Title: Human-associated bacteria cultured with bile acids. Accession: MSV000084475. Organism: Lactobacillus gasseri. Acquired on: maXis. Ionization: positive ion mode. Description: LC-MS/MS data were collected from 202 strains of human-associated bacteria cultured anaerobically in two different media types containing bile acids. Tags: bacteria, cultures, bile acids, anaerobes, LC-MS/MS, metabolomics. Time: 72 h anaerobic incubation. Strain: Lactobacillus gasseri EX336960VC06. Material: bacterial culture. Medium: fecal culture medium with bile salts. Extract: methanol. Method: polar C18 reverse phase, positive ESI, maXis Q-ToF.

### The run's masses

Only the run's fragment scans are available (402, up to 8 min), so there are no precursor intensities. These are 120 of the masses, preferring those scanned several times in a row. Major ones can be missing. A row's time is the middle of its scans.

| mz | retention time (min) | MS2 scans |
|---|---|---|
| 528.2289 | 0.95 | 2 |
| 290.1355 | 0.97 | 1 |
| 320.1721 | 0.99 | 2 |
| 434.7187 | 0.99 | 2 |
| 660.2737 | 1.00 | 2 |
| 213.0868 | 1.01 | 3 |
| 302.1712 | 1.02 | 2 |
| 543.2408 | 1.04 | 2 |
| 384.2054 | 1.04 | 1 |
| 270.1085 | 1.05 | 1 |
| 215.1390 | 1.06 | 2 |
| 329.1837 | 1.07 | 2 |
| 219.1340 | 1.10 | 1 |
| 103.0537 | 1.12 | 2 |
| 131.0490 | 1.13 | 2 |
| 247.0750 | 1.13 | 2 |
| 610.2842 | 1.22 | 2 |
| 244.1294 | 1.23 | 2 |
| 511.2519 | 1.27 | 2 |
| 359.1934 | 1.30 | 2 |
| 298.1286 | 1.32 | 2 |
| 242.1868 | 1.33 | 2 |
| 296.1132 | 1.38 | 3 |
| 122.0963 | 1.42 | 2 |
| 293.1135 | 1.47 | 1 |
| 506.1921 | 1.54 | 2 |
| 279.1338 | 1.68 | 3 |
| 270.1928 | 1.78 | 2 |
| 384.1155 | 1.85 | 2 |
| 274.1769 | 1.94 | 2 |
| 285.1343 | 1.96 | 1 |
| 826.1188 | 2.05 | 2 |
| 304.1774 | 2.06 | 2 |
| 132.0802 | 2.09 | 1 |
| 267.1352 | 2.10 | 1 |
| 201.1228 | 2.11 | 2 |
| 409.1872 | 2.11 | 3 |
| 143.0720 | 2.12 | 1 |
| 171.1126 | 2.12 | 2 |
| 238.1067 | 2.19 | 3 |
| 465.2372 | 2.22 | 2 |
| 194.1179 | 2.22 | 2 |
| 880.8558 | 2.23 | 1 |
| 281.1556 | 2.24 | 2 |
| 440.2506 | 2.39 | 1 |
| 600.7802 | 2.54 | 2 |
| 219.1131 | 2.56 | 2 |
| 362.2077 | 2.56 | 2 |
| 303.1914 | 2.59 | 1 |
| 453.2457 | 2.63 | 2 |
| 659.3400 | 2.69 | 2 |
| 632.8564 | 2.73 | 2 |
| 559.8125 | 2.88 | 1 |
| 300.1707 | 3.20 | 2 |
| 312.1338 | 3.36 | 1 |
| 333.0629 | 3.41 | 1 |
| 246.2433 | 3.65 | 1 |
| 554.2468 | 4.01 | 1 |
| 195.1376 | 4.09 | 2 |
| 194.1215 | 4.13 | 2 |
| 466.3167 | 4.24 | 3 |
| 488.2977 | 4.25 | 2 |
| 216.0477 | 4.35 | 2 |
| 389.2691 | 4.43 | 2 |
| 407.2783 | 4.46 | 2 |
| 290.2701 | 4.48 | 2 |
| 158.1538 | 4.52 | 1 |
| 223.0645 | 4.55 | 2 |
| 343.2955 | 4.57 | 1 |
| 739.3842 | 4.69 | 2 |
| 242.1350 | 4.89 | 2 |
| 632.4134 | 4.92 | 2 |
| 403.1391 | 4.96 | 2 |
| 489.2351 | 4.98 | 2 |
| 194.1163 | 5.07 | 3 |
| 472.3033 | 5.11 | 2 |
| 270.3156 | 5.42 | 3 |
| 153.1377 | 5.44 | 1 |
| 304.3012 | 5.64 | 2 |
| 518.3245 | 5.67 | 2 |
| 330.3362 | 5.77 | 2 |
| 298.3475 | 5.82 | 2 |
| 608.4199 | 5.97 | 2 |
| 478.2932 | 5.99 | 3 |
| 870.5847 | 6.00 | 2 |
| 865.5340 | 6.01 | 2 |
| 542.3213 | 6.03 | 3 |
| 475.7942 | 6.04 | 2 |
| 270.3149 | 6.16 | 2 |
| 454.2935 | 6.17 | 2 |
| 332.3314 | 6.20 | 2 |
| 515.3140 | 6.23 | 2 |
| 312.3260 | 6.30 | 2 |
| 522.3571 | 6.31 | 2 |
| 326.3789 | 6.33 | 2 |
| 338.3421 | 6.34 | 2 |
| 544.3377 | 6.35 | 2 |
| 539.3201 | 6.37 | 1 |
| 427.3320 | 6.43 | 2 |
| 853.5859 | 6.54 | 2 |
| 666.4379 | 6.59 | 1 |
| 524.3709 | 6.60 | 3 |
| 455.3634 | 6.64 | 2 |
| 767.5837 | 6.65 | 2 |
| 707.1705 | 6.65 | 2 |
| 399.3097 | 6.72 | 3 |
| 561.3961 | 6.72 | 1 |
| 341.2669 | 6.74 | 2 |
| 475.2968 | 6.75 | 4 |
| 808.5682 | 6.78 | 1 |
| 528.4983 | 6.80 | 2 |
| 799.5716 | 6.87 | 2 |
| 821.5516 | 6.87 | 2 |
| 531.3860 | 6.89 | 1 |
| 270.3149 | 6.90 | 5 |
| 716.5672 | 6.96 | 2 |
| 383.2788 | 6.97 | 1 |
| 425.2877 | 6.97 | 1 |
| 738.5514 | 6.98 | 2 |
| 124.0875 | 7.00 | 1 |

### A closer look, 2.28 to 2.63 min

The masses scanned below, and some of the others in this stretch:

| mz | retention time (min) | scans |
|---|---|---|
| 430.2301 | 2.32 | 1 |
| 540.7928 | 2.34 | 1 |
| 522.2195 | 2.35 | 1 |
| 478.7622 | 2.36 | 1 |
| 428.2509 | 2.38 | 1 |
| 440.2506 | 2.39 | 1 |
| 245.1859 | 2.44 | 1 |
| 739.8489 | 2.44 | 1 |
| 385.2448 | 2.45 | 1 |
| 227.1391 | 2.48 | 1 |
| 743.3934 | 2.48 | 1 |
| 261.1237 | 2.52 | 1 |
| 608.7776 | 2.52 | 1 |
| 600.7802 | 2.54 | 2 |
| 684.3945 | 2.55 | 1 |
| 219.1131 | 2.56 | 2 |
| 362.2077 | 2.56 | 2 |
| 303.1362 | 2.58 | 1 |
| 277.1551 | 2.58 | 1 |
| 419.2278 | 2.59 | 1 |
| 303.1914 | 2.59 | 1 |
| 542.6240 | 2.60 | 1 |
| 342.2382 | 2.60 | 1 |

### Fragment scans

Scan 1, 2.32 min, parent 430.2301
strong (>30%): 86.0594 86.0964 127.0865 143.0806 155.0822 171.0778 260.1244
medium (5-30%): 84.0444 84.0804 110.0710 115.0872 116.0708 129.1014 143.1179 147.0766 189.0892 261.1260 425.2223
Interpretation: Best ion formula, uncertain: C18H32N5O7+.
Peak assignments: 260.1244: C10H18N3O5+ (loss of C8H14N2O2); 171.0778: C10H9N3+•; 147.0766: C5H11N2O3+; 143.1179: C7H15N2O+; 143.0806: C6H11N2O2+; 129.1014: C6H13N2O+; 127.0865: C6H11N2O+; 116.0708: C5H10NO2+; 115.0872: C5H11N2O+; 110.0710: C5H8N3+; 86.0964: C5H12N+; 86.0594: C4H8NO+; 84.0804: C5H10N+; 84.0444: C4H6NO+

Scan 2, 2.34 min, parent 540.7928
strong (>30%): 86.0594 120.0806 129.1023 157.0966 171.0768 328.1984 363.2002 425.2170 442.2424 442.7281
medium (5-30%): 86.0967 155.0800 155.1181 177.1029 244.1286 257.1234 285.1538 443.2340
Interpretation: Small ions: 155.1181 C8H15N2O+, 129.1023 C6H13N2O+, 120.0806 C8H10N+, 86.0967 C5H12N+, 86.0594 C4H8NO+.

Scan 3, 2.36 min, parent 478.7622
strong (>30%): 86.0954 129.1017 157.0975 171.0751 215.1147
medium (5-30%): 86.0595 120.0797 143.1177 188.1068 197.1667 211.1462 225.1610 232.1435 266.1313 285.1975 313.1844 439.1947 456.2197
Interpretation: Small ions: 171.0751 C7H11N2O3+, 143.1177 C7H15N2O+, 120.0797 C8H10N+, 86.0954 C5H12N+, 86.0595 C4H8NO+.

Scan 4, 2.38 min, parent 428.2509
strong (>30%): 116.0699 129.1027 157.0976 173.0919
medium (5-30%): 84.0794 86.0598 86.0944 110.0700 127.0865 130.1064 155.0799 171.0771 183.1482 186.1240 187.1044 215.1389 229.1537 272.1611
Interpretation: Ion C19H34N5O6+, likely [M+H]+ of C19H33N5O6; structure open. This scan alone may not settle the call.
Peak assignments: 229.1537: C11H21N2O3+ (loss of C8H13N3O3); 215.1389: C10H19N2O3+; 186.1240: C8H16N3O2+; 183.1482: C10H19N2O+; 173.0919: C7H13N2O3+; 157.0976: C7H13N2O2+; 155.0799: C5H9N5O+•; 129.1027: C6H13N2O+; 127.0865: C6H11N2O+; 116.0699: C5H10NO2+; 110.0700: C5H8N3+; 86.0598: C4H8NO+
Chance of each structure for C19H33N5O6 [M+H]+: CCC(C)C(NC(=O)C(C)N)C(=O)N1CCCC1C(=O)NC(CCC(N)=O)C(=O)O (in silico), p=0.09; CC(C)CC(NC(=O)C(C)N)C(=O)N1CCCC1C(=O)NC(CCC(N)=O)C(=O)O (in silico), p=0.06; none of these, p=0.85

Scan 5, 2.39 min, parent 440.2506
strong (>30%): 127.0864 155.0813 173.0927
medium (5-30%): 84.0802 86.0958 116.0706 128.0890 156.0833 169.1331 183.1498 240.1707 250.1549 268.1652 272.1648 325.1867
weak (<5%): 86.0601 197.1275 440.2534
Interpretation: [M+H]+ of C20H33N5O6; a weak lead is CC(C)CC(NC(=O)C1CCCN1C(=O)CN)C(=O)NCC(=O)N1CCCC1C(=O)O or something close to it. Class: Polypeptides.
Peak assignments: 440.2534: C20H34N5O6+ precursor; 325.1867: C15H25N4O4+ (loss of C5H9NO2); 272.1648: C17H22NO2+ (loss of C3H12N4O4); 268.1652: C13H22N3O3+ (loss of C7H12N2O3); 250.1549: C13H20N3O2+ (loss of C7H14N2O4); 240.1707: C12H22N3O2+; 197.1275: C10H17N2O2+; 183.1498: C10H19N2O+; 169.1331: C9H17N2O+; 155.0813: C7H11N2O2+; 127.0864: C6H11N2O+; 116.0706: C5H10NO2+; 86.0958: C5H12N+; 86.0601: C4H8NO+; 84.0802: C5H10N+
Chance of each structure for C20H33N5O6 [M+H]+: CC(C)CC(NC(=O)C1CCCN1C(=O)CN)C(=O)NCC(=O)N1CCCC1C(=O)O, p=0.39; CCC(C)C(NC(=O)C1CCCN1C(=O)CN)C(=O)NCC(=O)N1CCCC1C(=O)O, p=0.15; none of these, p=0.46

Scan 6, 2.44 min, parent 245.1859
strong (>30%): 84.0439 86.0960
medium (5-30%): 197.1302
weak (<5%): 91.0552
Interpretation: [M+H]+ of C12H24N2O3; a weak lead is Leucylleucine, CC(C)CC(N)C(=O)NC(CC(C)C)C(=O)O or something close to it. This scan alone may not settle the call.
Peak assignments: 86.0960: C5H12N+ (loss of C7H13NO3); 84.0439: C4H6NO+ (loss of C8H19NO2)
Chance of each structure for C12H24N2O3 [M+H]+: Leucylleucine, CC(C)CC(N)C(=O)NC(CC(C)C)C(=O)O, p=0.24; H-Leu-Ile-OH, CCC(C)C(NC(=O)C(N)CC(C)C)C(=O)O, p=0.07; 2-[[(2S)-2-amino-4-methylpentanoyl]amino]hexanoic acid, CCCCC(NC(=O)C(N)CC(C)C)C(=O)O, p=0.06; none of these, p=0.63

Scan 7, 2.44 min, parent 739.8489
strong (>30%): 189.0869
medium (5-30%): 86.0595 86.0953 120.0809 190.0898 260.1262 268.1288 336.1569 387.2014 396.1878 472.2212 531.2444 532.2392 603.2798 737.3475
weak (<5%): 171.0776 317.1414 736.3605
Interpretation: Small ions: 120.0809 C8H10N+, 86.0953 C5H12N+, 86.0595 C4H8NO+.

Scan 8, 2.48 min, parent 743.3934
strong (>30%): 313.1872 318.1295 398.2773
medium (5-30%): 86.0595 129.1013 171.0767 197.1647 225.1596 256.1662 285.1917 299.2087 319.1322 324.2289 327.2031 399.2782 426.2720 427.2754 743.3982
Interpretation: Best ion formula, uncertain: C32H55N8O12+.
Peak assignments: 743.3982: C32H55N8O12+ precursor; 285.1917: C13H25N4O3+; 225.1596: C12H21N2O2+; 197.1647: C11H21N2O+; 171.0767: C7H11N2O3+; 129.1013: C6H13N2O+; 86.0595: C4H8NO+

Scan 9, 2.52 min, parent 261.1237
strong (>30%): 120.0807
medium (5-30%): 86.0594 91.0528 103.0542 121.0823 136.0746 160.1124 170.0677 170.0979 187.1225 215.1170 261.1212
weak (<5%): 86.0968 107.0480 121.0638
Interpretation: Ion C14H17N2O3+, likely [M+H]+ of C14H16N2O3; structure open. This scan alone may not settle the call.
Peak assignments: 261.1212: C14H17N2O3+ precursor; 215.1170: C13H15N2O+ (loss of CH2O2); 187.1225: C12H15N2+ (loss of C2H2O3); 170.0677: C7H10N2O3+•; 160.1124: C11H14N+ (loss of C3H3NO3); 136.0746: C8H10NO+ (loss of C6H7NO2); 120.0807: C8H10N+ (loss of C6H7NO3); 107.0480: C7H7O+ (loss of C7H10N2O2); 103.0542: C8H7+ (loss of C6H10N2O3); 86.0968: C5H12N+ (loss of C9H5NO3); 86.0594: C4H8NO+ (loss of C10H9NO2)

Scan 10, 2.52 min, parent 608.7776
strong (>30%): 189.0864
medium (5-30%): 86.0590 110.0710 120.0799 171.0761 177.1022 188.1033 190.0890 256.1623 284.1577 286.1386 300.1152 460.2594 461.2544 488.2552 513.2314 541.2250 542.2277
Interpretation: Small ions: 120.0799 C8H10N+, 86.0590 C4H8NO+.

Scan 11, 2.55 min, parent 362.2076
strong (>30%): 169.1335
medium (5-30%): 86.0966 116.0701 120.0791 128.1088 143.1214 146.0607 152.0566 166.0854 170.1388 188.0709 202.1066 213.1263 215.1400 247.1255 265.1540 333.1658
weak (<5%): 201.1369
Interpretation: Ion C19H28N3O4+, likely [M+H]+ of C19H27N3O4; structure open.
Peak assignments: 265.1540: C14H21N2O3+ (loss of C5H7NO); 213.1263: C15H17O+ (loss of C4H11N3O3); 202.1066: C9H16NO4+ (loss of C10H12N2); 201.1369: C13H17N2+ (loss of C6H11NO4); 188.0709: C11H10NO2+ (loss of C8H18N2O2); 169.1335: C9H17N2O+ (loss of C10H11NO3); 166.0854: C9H12NO2+ (loss of C10H16N2O2); 152.0566: C7H8N2O2+•; 146.0607: C9H8NO+; 116.0701: C5H10NO2+; 86.0966: C5H12N+

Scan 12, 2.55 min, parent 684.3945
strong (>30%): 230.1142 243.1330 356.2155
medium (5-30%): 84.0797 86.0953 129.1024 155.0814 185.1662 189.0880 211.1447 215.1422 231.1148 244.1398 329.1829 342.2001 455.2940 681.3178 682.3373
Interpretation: Ion C31H54N7O10+, likely [M+H]+ of C31H53N7O10; structure open. This scan alone may not settle the call.
Peak assignments: 244.1398: C9H18N5O3+; 243.1330: C11H19N2O4+; 215.1422: C15H19O+; 211.1447: C11H19N2O2+; 189.0880: C8H9N6+; 155.0814: C7H11N2O2+; 129.1024: C6H13N2O+; 86.0953: C5H12N+; 84.0797: C5H10N+

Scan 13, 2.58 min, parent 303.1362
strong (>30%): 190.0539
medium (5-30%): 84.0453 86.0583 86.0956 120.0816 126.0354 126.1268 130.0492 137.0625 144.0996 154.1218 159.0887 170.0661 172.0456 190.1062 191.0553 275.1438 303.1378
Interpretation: Best ion formula, uncertain: C13H23N2O4S+. This scan alone may not settle the call.

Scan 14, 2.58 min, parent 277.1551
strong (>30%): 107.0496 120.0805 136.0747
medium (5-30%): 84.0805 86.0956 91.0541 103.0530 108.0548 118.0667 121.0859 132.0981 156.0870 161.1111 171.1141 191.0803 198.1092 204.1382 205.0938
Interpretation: Ion C15H21N2O3+, likely [M+H]+ of C15H20N2O3; structure open.
Peak assignments: 204.1382: C13H18NO+ (loss of C2H3NO2); 191.0803: C10H11N2O2+ (loss of C5H10O); 136.0747: C8H10NO+ (loss of C7H11NO2); 120.0805: C8H10N+ (loss of C7H11NO3); 107.0496: C7H7O+ (loss of C8H14N2O2); 103.0530: C8H7+ (loss of C7H14N2O3); 91.0541: C7H7+ (loss of C8H14N2O3); 86.0956: C5H12N+ (loss of C10H9NO3); 84.0805: C5H10N+ (loss of C10H11NO3)
Chance of each structure for C15H20N2O3 [M+H]+: Cyclo(Tyr-Leu), CC(C)CC1NC(=O)C(Cc2ccc(O)cc2)NC1=O, p=0.14; CCC(C)C1NC(=O)C(Cc2ccc(O)cc2)NC1=O, p=0.14; none of these, p=0.72

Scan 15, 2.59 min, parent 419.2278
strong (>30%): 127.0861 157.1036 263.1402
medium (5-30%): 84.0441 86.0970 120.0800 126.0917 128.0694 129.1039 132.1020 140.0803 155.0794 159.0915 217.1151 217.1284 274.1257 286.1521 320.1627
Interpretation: Ion C21H31N4O5+, likely [M+H]+ of C21H30N4O5; structure open. This scan alone may not settle the call.
Peak assignments: 286.1521: C13H22N2O5+•; 217.1284: C8H17N4O3+; 159.0915: C10H11N2+; 132.1020: C6H14NO2+; 128.0694: C6H10NO2+; 127.0861: C6H11N2O+; 126.0917: C7H12NO+; 120.0800: C8H10N+; 86.0970: C5H12N+; 84.0441: C4H6NO+

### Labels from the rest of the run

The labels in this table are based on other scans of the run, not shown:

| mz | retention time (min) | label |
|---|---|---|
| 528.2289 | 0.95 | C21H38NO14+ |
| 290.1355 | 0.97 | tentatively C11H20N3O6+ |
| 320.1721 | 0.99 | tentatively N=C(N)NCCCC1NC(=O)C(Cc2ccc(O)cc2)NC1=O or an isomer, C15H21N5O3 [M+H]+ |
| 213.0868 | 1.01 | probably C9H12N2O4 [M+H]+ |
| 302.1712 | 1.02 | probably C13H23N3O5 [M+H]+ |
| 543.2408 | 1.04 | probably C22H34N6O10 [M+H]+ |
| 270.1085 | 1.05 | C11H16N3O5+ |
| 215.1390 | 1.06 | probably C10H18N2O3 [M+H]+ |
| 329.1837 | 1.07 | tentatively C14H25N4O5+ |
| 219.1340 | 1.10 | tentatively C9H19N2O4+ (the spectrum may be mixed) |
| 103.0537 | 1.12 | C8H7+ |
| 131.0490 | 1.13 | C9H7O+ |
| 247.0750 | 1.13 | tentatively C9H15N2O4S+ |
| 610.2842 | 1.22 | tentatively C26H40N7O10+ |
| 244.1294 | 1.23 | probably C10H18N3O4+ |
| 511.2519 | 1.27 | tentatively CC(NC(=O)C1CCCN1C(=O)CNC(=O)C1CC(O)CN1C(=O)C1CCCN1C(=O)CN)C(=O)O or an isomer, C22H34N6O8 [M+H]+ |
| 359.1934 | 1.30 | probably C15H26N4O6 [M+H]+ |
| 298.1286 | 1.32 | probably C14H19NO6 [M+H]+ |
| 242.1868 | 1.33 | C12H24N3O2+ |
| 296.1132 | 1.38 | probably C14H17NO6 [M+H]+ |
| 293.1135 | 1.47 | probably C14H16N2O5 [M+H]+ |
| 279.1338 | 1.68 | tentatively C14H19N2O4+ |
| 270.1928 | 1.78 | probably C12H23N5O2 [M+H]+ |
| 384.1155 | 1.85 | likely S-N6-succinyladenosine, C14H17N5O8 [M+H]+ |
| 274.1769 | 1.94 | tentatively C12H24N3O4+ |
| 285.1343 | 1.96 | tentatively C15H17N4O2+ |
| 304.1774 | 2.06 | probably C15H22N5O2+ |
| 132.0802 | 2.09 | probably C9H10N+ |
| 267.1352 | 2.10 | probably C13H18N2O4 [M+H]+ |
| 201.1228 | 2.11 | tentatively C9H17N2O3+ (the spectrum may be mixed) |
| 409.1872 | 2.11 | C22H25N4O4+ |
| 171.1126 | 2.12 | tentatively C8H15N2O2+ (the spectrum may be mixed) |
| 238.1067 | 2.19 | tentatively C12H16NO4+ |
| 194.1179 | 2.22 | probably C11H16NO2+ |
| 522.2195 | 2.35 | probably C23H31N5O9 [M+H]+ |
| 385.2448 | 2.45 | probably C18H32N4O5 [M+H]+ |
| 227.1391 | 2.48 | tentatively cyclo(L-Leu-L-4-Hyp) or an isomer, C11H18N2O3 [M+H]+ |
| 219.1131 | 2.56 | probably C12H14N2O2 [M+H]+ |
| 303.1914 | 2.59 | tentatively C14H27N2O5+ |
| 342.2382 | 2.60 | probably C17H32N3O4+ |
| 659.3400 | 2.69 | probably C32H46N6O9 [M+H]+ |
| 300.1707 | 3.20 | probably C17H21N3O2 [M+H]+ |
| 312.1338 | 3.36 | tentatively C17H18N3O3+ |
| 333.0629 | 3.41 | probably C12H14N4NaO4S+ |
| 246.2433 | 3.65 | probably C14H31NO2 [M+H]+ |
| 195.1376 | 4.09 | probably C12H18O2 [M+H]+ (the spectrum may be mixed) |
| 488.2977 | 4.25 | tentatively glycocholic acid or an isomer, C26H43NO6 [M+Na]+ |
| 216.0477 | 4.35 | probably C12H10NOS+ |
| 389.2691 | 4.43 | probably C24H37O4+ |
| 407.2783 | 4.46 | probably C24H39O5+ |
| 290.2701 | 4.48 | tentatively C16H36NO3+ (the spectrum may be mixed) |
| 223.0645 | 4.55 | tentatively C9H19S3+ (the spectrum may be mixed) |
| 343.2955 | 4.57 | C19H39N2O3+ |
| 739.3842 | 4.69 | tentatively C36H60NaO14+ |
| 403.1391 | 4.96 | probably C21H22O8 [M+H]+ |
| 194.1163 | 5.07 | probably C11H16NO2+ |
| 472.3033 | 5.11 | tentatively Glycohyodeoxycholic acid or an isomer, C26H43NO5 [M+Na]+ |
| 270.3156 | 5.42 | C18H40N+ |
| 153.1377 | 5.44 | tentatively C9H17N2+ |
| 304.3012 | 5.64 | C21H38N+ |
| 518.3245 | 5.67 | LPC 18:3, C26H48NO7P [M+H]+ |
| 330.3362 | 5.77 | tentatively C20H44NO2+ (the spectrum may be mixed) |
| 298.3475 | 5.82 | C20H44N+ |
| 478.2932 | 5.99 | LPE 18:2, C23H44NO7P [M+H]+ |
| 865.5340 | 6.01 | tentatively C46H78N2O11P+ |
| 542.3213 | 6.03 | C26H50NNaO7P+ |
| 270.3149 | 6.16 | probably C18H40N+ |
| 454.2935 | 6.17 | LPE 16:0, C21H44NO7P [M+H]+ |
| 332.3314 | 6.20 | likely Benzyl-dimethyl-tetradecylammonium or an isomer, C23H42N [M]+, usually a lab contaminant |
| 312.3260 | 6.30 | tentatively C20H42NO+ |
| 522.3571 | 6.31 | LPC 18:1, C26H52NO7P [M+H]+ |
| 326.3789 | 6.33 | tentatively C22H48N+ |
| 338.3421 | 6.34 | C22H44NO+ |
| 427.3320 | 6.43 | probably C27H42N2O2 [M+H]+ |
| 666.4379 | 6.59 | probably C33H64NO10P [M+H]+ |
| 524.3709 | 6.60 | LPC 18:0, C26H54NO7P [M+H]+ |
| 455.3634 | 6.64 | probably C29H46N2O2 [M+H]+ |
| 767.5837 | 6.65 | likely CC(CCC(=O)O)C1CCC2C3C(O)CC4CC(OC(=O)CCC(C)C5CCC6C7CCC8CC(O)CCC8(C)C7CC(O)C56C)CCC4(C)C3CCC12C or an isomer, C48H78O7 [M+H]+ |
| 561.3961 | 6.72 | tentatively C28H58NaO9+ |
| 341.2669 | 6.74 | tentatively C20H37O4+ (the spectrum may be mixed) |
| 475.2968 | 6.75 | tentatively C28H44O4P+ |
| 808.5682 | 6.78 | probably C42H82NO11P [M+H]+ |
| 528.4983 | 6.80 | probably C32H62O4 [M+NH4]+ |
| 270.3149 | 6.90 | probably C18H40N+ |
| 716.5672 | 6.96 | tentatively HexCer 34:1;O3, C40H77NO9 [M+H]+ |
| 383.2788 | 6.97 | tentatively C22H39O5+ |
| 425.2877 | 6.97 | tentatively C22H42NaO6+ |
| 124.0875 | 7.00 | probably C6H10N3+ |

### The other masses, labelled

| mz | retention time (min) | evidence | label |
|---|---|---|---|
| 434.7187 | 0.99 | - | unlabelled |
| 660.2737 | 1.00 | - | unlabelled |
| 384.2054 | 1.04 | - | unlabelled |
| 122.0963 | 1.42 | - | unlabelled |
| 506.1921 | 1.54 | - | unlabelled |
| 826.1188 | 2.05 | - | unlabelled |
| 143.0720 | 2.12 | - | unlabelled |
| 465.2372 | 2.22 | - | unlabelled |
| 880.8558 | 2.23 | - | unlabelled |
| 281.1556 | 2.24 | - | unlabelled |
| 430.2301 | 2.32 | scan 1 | tentatively C18H32N5O7+ |
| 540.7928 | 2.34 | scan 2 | unlabelled |
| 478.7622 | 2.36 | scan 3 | unlabelled |
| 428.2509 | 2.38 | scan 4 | probably C19H33N5O6 [M+H]+ |
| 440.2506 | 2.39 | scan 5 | tentatively CC(C)CC(NC(=O)C1CCCN1C(=O)CN)C(=O)NCC(=O)N1CCCC1C(=O)O or an isomer, C20H33N5O6 [M+H]+ |
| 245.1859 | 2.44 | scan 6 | tentatively Leucylleucine or an isomer, C12H24N2O3 [M+H]+ |
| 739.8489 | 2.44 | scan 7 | unlabelled |
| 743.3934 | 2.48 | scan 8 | tentatively C32H55N8O12+ |
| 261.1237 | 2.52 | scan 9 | probably C14H16N2O3 [M+H]+ |
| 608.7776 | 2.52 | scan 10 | unlabelled |
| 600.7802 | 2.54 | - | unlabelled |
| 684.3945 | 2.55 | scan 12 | probably C31H53N7O10 [M+H]+ |
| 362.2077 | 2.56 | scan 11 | probably C19H27N3O4 [M+H]+ |
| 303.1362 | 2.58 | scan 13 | tentatively C13H23N2O4S+ |
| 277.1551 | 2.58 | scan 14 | probably C15H20N2O3 [M+H]+ |
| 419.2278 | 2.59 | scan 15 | probably C21H30N4O5 [M+H]+ |
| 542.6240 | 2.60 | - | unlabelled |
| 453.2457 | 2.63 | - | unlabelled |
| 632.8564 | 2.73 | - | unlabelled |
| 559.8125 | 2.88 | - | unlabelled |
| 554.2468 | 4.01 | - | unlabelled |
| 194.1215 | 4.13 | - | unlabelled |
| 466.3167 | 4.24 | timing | probably [M+H]+ of the molecule that gives 488.2977 (tentatively glycocholic acid or an isomer) |
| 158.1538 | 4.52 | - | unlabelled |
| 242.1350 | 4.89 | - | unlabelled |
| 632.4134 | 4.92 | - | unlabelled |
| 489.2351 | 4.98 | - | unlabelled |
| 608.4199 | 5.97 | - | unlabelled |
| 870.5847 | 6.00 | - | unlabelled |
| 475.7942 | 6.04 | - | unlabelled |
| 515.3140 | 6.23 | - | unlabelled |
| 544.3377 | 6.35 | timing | probably [M+Na]+ of the molecule that gives 522.3571 (LPC 18:1) |
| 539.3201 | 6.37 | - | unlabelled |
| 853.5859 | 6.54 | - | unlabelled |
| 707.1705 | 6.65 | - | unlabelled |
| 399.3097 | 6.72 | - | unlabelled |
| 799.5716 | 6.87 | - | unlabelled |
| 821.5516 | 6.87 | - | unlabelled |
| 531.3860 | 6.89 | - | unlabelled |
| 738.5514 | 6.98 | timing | probably [M+Na]+ of the molecule that gives 716.5672 (tentatively HexCer 34:1;O3) |

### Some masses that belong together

- At 4.25 min, 2 masses probably come from one molecule, tentatively glycocholic acid or an isomer (C26H43NO6): 488.2977 [M+Na]+ and 466.3167 [M+H]+.
- At 6.31 min, 2 masses probably come from one molecule, LPC 18:1 (C26H52NO7P): 522.3571 [M+H]+ and 544.3377 [M+Na]+.
- At 6.96 min, 2 masses probably come from one molecule, tentatively HexCer 34:1;O3 (C40H77NO9): 716.5672 [M+H]+ and 738.5514 [M+Na]+.